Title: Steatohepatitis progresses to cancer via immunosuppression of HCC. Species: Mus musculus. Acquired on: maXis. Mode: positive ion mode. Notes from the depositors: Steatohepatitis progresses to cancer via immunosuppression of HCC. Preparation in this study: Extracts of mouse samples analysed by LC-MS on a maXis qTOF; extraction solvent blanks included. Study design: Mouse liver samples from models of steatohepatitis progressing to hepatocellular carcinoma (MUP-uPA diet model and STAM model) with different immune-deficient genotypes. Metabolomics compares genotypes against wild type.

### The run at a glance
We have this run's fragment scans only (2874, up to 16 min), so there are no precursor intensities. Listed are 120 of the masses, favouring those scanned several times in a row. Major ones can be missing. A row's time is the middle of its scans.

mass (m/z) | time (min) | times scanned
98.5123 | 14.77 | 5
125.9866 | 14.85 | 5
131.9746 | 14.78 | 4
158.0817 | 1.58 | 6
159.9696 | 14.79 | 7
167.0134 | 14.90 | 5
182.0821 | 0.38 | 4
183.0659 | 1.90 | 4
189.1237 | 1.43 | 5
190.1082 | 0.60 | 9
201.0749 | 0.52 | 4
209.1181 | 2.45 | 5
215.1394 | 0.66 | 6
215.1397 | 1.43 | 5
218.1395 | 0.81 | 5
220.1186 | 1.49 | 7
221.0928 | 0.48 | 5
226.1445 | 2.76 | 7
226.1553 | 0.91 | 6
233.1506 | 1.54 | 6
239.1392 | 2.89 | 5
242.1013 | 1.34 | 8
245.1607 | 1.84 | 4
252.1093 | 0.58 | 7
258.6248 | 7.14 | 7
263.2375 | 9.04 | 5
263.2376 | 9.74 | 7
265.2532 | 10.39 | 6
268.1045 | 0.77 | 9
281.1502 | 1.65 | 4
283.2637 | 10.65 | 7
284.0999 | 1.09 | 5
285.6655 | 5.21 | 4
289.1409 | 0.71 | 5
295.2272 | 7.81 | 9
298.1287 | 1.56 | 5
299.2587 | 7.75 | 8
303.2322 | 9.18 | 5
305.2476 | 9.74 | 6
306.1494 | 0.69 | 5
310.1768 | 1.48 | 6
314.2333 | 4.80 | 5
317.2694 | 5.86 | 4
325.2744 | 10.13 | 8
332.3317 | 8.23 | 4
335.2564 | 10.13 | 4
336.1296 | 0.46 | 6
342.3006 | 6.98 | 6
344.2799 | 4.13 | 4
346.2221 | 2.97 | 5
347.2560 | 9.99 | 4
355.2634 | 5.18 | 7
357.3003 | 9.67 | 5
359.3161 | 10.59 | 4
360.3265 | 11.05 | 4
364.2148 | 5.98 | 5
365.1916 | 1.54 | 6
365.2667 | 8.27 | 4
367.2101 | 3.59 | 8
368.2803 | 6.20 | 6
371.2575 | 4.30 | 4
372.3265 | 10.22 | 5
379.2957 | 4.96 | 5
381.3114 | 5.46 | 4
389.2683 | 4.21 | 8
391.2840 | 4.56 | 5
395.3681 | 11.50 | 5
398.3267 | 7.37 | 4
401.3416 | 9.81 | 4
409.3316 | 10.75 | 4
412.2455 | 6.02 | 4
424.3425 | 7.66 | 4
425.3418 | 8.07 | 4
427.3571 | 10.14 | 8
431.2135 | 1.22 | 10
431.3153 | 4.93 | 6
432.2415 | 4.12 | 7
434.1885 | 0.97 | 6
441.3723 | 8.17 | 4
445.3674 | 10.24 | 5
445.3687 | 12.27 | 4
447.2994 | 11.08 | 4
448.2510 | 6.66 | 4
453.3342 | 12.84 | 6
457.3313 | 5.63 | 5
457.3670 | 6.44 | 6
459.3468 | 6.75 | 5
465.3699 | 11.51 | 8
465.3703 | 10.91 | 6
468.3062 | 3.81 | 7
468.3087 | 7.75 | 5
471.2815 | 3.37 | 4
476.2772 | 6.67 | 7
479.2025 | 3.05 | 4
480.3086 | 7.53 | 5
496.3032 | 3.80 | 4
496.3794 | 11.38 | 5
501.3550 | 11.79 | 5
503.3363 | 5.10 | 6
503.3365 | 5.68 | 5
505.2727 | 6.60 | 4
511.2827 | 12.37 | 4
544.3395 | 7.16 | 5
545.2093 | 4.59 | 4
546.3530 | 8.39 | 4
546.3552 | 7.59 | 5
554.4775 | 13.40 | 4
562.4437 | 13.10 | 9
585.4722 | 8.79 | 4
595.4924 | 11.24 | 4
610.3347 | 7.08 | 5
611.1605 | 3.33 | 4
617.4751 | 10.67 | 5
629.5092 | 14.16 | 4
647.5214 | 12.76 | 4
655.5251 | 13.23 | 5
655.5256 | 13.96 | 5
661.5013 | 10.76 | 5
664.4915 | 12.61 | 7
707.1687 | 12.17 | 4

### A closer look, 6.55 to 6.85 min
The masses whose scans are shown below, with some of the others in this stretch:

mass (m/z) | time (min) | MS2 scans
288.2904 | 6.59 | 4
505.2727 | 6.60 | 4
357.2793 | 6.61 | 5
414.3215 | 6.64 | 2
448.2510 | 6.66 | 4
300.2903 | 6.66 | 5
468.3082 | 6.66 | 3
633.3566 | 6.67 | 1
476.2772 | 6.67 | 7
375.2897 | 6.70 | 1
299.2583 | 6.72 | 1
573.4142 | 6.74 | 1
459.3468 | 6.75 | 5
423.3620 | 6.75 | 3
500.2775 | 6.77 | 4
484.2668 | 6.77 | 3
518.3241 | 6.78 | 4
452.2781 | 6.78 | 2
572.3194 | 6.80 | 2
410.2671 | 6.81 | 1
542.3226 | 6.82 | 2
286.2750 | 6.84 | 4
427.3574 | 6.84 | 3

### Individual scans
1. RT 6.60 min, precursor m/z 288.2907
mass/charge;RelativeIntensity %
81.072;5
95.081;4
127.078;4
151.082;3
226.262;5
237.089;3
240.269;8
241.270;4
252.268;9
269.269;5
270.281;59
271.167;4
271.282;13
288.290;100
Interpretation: Likely formula C17H37NO2 ([M+H]+, ion C17H38NO2+). Estimated probability 0.79.
Annotated peaks:
240.269: C16H34N+ (loss of CH4O2)
252.268: C17H34N+ (loss of 2 H2O)
270.281: C17H36NO+ (loss of H2O)
288.290: C17H38NO2+ precursor

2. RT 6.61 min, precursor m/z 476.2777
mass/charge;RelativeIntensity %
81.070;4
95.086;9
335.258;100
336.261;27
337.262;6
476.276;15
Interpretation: Lipid: LPE 18:3 (C23H42NO7P, [M+H]+).
Annotated peaks:
81.070: C6H9+
95.086: C7H11+
335.258: C21H35O3+ (loss of C2H8NO4P)
476.276: C23H43NO7P+ precursor

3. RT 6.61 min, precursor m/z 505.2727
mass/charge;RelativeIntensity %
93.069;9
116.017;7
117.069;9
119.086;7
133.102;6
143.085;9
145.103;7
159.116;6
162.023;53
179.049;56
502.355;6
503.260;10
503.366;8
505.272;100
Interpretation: Best ion formula, uncertain: C27H41N2O5S+.

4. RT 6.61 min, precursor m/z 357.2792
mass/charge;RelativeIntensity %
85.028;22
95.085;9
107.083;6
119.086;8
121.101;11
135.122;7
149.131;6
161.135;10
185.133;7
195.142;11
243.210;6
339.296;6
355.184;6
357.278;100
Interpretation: The ion is C24H37O2+.

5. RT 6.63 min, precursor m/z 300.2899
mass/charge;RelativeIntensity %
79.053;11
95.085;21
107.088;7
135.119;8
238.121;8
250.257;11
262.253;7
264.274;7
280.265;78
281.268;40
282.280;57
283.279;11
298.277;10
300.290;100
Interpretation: The ion is C18H38NO2+.

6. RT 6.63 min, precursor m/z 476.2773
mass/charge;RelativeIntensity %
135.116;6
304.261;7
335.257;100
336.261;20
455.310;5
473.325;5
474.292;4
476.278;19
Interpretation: [M+H]+ of LPE 18:3, C23H42NO7P (rule-based lipid annotation).
Annotated peaks:
135.116: C10H15+
335.257: C21H35O3+ (loss of C2H8NO4P)
476.278: C23H43NO7P+ precursor

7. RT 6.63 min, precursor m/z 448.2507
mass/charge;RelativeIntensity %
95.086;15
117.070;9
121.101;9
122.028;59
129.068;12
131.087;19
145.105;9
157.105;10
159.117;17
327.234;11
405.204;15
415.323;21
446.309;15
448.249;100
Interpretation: Best ion formula, uncertain: C25H38NO4S+. This scan alone may not settle the call. Estimated probability 0.86.
Annotated peaks:
95.086: C7H11+
117.070: C9H9+
121.101: C9H13+
122.028: C3H8NO2S+
131.087: C10H11+
145.105: C8H17S+
157.105: C9H17S+
159.117: C12H15+
448.249: C25H38NO4S+ precursor

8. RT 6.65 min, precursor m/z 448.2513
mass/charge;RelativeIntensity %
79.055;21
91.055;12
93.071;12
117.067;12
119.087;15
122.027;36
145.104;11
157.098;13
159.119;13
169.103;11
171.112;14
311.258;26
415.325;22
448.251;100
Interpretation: Best ion formula, uncertain: C25H38NO4S+. This scan alone may not settle the call.

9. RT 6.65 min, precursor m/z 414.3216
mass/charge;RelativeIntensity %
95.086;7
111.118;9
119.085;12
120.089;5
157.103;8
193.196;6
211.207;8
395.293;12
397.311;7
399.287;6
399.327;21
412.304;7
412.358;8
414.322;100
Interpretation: The ion is C23H44NO5+. This scan alone may not settle the call.

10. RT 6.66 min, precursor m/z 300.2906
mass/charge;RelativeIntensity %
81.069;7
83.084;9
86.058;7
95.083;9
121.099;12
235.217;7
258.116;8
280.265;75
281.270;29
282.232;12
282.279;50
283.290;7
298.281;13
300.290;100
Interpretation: The ion is C18H38NO2+.

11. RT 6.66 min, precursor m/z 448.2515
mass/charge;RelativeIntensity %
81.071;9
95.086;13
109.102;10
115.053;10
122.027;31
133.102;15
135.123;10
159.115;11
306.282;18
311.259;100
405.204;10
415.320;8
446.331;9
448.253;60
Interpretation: Best ion formula, uncertain: C25H38NO4S+. This scan alone may not settle the call. Estimated probability 0.88.
Annotated peaks:
95.086: C7H11+
109.102: C8H13+
122.027: C3H8NO2S+
133.102: C10H13+
311.259: C19H35O3+ (loss of C6H3NOS)
448.253: C25H38NO4S+ precursor

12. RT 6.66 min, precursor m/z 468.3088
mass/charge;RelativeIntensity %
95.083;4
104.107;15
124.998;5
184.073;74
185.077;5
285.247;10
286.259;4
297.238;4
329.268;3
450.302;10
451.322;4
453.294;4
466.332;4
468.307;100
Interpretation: Fragments are those of a lysophosphatidylcholine. Mass fits LPC 14:0, C22H46NO7P, as [M+H]+.
Annotated peaks:
104.107: C5H14NO+
184.073: C5H15NO4P+
285.247: C20H31N+•
329.268: C19H37O4+ (loss of C3H10NO3P)
468.307: C22H47NO7P+ precursor

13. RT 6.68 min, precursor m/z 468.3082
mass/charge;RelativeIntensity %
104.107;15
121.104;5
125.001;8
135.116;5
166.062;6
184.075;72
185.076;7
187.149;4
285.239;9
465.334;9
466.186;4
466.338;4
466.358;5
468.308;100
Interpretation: Fragments are those of a lysophosphatidylcholine. Mass fits LPC 14:0, C22H46NO7P, as [M+H]+. The spectrum gives chain length, not branching or attachment site.
Annotated peaks:
104.107: C5H14NO+
125.001: C2H6O4P+
135.116: C10H15+
184.075: C12H10NO+
187.149: C14H19+
468.308: C22H47NO7P+ precursor

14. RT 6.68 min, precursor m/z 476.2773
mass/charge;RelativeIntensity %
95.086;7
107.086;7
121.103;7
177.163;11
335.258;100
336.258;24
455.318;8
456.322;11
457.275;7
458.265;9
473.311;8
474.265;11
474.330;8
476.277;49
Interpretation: Lipid: LPE 18:3 (C23H42NO7P, [M+H]+).
Annotated peaks:
95.086: C7H11+
107.086: C8H11+
177.163: C13H21+
335.258: C21H35O3+ (loss of C2H8NO4P)
458.265: C23H41NO6P+ (loss of H2O)
476.277: C23H43NO7P+ precursor

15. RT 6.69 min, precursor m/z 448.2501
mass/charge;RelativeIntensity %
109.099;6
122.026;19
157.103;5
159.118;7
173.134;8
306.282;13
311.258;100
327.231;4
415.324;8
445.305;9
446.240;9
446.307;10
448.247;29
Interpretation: Best ion formula, uncertain: C25H38NO4S+. This scan alone may not settle the call. Estimated probability 0.77.
Annotated peaks:
122.026: C3H8NO2S+
159.118: C12H15+
311.258: C19H35O3+ (loss of C6H3NOS)
327.231: C22H31O2+ (loss of C3H7NO2S)
448.247: C25H38NO4S+ precursor

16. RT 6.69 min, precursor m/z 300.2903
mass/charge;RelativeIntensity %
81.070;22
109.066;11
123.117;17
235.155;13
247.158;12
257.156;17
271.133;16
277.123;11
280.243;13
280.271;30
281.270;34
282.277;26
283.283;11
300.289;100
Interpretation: The ion is C18H38NO2+.

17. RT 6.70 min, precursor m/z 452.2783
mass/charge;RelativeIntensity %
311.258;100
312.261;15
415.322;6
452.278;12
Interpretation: lysophosphatidylethanolamine; LPE 16:1; C21H42NO7P; [M+H]+.
Annotated peaks:
311.258: C19H35O3+ (loss of C2H8NO4P)
452.278: C21H43NO7P+ precursor

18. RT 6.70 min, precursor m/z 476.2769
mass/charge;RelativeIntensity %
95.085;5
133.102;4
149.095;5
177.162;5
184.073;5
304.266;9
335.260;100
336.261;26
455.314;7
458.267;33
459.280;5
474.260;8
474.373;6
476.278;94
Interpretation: The ion is C23H43NO7P+. Estimated probability 1.00. Class: Glycerophospholipids.
Annotated peaks:
133.102: C10H13+
184.073: C5H15NO4P+
304.266: C20H34NO+ (loss of C3H9O6P)
335.260: C21H35O3+ (loss of C2H8NO4P)
458.267: C23H41NO6P+ (loss of H2O)
476.278: C23H43NO7P+ precursor

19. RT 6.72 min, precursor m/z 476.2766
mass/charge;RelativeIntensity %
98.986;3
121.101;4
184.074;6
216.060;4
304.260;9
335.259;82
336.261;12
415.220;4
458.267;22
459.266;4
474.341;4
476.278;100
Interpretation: The ion is C23H43NO7P+. Estimated probability 1.00.
Annotated peaks:
121.101: C9H13+
184.074: C5H15NO4P+
335.259: C21H35O3+ (loss of C2H8NO4P)
458.267: C23H41NO6P+ (loss of H2O)
476.278: C23H43NO7P+ precursor

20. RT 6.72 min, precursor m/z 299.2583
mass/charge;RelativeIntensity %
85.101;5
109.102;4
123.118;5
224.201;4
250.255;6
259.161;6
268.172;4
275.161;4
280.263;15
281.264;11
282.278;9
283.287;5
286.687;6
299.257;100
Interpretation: Best ion formula, uncertain: C18H35O3+.

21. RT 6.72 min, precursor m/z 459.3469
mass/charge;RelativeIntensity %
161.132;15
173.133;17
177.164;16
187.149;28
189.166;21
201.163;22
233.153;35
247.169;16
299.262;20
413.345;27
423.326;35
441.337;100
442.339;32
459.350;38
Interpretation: The ion is C29H47O4+. Estimated probability 1.00. Class: Prenol lipids.
Annotated peaks:
161.132: C12H17+
173.133: C13H17+
177.164: C13H21+
187.149: C14H19+
201.163: C15H21+
233.153: C15H21O2+
247.169: C16H23O2+
413.345: C28H45O2+ (loss of CH2O2)
423.326: C29H43O2+ (loss of 2 H2O)
441.337: C29H45O3+ (loss of H2O)
459.350: C29H47O4+ precursor

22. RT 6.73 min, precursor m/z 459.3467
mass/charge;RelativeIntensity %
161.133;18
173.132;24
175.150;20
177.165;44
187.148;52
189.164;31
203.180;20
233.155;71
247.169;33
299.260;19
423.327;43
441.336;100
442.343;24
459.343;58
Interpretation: Level 3: C29H46O4 | [M+H]+ | Platanic acid or isomer | CC(=O)C1CCC2(C(=O)O)CCC3(C)C(CCC4C5(C)CCC(O)C(C)(C)C5CCC43C)C12.
Annotated peaks:
161.133: C12H17+
173.132: C13H17+
177.165: C13H21+
187.148: C14H19+
189.164: C14H21+
203.180: C15H23+
233.155: C15H21O2+
423.327: C29H43O2+ (loss of 2 H2O)
441.336: C29H45O3+ (loss of H2O)
459.343: C29H47O4+ precursor

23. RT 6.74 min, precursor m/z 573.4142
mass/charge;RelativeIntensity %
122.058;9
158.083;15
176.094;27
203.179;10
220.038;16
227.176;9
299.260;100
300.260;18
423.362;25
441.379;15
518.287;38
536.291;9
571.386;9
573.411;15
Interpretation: Best ion formula, uncertain: C35H57O6+. Estimated probability 0.59.
Annotated peaks:
203.179: C15H23+
220.038: C11H8O5+•
299.260: C18H35O3+
423.362: C30H47O+ (loss of C5H10O5)
573.411: C35H57O6+ precursor

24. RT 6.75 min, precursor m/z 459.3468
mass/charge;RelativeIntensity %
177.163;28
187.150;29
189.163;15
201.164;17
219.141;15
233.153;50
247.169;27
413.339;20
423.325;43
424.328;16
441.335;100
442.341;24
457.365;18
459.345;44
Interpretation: Likely formula C29H46O4 ([M+H]+, ion C29H47O4+). Estimated probability 0.82.
Annotated peaks:
177.163: C13H21+
189.163: C14H21+
201.164: C15H21+
233.153: C15H21O2+
247.169: C16H23O2+
423.325: C29H43O2+ (loss of 2 H2O)
441.335: C29H45O3+ (loss of H2O)
459.345: C29H47O4+ precursor

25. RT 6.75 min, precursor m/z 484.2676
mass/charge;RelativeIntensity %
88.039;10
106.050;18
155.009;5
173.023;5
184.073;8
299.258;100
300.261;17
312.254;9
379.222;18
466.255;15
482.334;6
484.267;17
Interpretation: A weak lead: LPS 15:0, C21H42NO9P, [M+H]+. Estimated probability 0.53.
Annotated peaks:
88.039: C3H6NO2+
106.050: C3H8NO3+
184.073: C5H15NO4P+
299.258: C18H35O3+ (loss of C3H8NO6P)
312.254: C18H34NO3+ (loss of C3H9O6P)
466.255: C21H41NO8P+ (loss of H2O)
484.267: C21H43NO9P+ precursor

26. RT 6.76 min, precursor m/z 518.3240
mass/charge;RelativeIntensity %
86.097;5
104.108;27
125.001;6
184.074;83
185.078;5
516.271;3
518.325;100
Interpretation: [M+H]+ of LPC 18:3, C26H48NO7P (rule-based lipid annotation).
Annotated peaks:
86.097: C5H12N+
104.108: C5H14NO+
125.001: C2H6O4P+
184.074: C5H15NO4P+
518.325: C26H49NO7P+ precursor

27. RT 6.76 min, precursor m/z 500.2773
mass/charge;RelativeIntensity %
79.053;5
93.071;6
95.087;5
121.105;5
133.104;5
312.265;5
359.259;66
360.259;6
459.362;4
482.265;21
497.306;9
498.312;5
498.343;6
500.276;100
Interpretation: Fragments are those of a lysophosphatidylethanolamine. Mass fits LPE 20:5, C25H42NO7P, as [M+H]+.
Annotated peaks:
93.071: C7H9+
95.087: C7H11+
359.259: C23H35O3+ (loss of C2H8NO4P)
482.265: C25H41NO6P+ (loss of H2O)
500.276: C25H43NO7P+ precursor

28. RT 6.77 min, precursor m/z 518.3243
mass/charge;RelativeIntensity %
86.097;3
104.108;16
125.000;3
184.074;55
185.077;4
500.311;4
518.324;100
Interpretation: lysophosphatidylcholine; LPC 18:3; C26H48NO7P; [M+H]+.
Annotated peaks:
86.097: C5H12N+
104.108: C5H14NO+
125.000: C2H6O4P+
184.074: C5H15NO4P+
500.311: C26H47NO6P+ (loss of H2O)
518.324: C26H49NO7P+ precursor

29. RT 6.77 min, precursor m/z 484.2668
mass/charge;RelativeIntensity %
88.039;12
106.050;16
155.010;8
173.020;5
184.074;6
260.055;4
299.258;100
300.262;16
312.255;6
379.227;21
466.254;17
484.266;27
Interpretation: A weak lead: LPS 15:0, C21H42NO9P, [M+H]+. Estimated probability 0.54.
Annotated peaks:
88.039: C3H6NO2+
106.050: C3H8NO3+
155.010: C3H8O5P+
184.074: C5H15NO4P+
299.258: C18H35O3+ (loss of C3H8NO6P)
312.255: C18H34NO3+ (loss of C3H9O6P)
379.227: C18H36O6P+ (loss of C3H7NO3)
466.254: C21H41NO8P+ (loss of H2O)
484.266: C21H43NO9P+ precursor

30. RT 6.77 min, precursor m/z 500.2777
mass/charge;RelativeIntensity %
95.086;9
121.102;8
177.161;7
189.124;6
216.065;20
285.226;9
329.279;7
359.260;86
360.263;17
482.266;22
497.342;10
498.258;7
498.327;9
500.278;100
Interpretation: lysophosphatidylethanolamine; LPE 20:5; C25H42NO7P; [M+H]+.
Annotated peaks:
95.086: C7H11+
121.102: C9H13+
359.260: C23H35O3+ (loss of C2H8NO4P)
482.266: C25H41NO6P+ (loss of H2O)
500.278: C25H43NO7P+ precursor

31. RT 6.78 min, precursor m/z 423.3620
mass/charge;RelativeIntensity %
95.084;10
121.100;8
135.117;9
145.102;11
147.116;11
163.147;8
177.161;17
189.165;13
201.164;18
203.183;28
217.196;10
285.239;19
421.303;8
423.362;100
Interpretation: Best ion formula, uncertain: C30H47O+.

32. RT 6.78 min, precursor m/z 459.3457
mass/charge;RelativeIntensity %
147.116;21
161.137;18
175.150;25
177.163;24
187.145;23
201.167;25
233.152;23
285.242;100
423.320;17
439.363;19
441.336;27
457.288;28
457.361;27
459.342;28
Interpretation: Likely formula C29H46O4 ([M+H]+, ion C29H47O4+). This scan alone may not settle the call. Estimated probability 0.74.
Chance of each structure for C29H46O4 [M+H]+:
0.06 CC1CCCC2(C(=O)O)CCC3(C)C(=CCC4C5(C)CC(O)C(O)C(C)(C)C5CCC43C)C12
0.04 CC1(O)CCC2(C(=O)O)CCC3(C)C(=CCC4C5(C)CCC(O)C(C)(C)C5CCC43C)C2C1
0.90 something else
Annotated peaks:
147.116: C11H15+
177.163: C13H21+
285.242: C17H33O3+ (loss of C12H14O)
441.336: C29H45O3+ (loss of H2O)
459.342: C29H47O4+ precursor

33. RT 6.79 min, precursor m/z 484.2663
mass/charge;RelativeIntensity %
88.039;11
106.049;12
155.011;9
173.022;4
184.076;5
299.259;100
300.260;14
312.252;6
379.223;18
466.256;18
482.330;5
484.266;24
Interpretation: A weak lead: LPS 15:0, C21H42NO9P, [M+H]+. Estimated probability 0.53.
Annotated peaks:
88.039: C3H6NO2+
106.049: C3H8NO3+
155.011: C3H8O5P+
173.022: C3H10O6P+
184.076: C12H10NO+
299.259: C18H35O3+ (loss of C3H8NO6P)
312.252: C18H34NO3+ (loss of C3H9O6P)
379.223: C18H36O6P+ (loss of C3H7NO3)
466.256: C21H41NO8P+ (loss of H2O)
484.266: C21H43NO9P+ precursor

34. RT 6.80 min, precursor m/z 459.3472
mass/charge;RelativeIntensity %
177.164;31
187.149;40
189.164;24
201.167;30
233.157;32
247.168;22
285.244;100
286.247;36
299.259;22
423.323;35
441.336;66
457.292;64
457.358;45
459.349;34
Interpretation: The ion is C29H47O4+.

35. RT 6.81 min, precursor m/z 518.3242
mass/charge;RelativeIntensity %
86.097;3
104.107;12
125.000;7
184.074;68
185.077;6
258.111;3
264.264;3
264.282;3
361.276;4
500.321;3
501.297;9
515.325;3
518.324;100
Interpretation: lysophosphatidylcholine; LPC 18:3; C26H48NO7P; [M+H]+.
Annotated peaks:
86.097: C5H12N+
104.107: C5H14NO+
125.000: C2H6O4P+
184.074: C5H15NO4P+
258.111: C8H21NO6P+
361.276: C23H37O3+
501.297: C26H46O7P+ (loss of NH3)
518.324: C26H49NO7P+ precursor

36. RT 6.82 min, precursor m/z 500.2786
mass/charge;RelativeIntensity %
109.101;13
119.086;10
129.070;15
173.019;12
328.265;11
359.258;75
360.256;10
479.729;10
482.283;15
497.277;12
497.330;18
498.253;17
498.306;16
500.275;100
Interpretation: [M+H]+ of LPE 20:5, C25H42NO7P (rule-based lipid annotation). Double-bond position and branching are not determined.
Annotated peaks:
109.101: C8H13+
119.086: C9H11+
129.070: C10H9+
328.265: C22H34NO+ (loss of C3H9O6P)
359.258: C23H35O3+ (loss of C2H8NO4P)
360.256: C22H34NO3+ (loss of C3H9O4P)
500.275: C25H43NO7P+ precursor

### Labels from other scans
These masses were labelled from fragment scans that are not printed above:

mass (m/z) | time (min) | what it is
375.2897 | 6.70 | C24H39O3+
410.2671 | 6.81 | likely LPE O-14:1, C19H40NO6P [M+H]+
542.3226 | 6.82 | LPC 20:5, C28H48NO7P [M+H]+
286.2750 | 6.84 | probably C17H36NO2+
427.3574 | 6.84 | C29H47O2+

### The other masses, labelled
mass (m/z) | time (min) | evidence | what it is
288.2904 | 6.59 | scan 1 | probably C17H37NO2 [M+H]+
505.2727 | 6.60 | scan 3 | tentatively C27H41N2O5S+
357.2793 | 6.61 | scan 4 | probably C24H37O2+
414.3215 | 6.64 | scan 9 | probably C23H44NO5+
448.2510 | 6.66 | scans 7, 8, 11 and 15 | tentatively C25H38NO4S+
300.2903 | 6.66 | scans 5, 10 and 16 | probably C18H38NO2+
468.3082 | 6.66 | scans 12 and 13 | LPC 14:0, C22H46NO7P [M+H]+
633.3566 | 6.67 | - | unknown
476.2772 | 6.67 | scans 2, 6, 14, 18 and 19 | LPE 18:3, C23H42NO7P [M+H]+
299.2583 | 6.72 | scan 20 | tentatively C18H35O3+
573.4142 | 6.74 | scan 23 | tentatively C35H57O6+
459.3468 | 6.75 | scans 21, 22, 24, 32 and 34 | tentatively Platanic acid or an isomer, C29H46O4 [M+H]+
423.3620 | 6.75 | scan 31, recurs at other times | tentatively C30H47O+ (perhaps background, or a peak's tail)
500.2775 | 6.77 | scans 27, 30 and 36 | LPE 20:5, C25H42NO7P [M+H]+
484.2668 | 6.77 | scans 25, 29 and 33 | tentatively LPS 15:0, C21H42NO9P [M+H]+
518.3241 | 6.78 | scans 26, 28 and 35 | LPC 18:3, C26H48NO7P [M+H]+
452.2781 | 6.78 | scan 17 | LPE 16:1, C21H42NO7P [M+H]+
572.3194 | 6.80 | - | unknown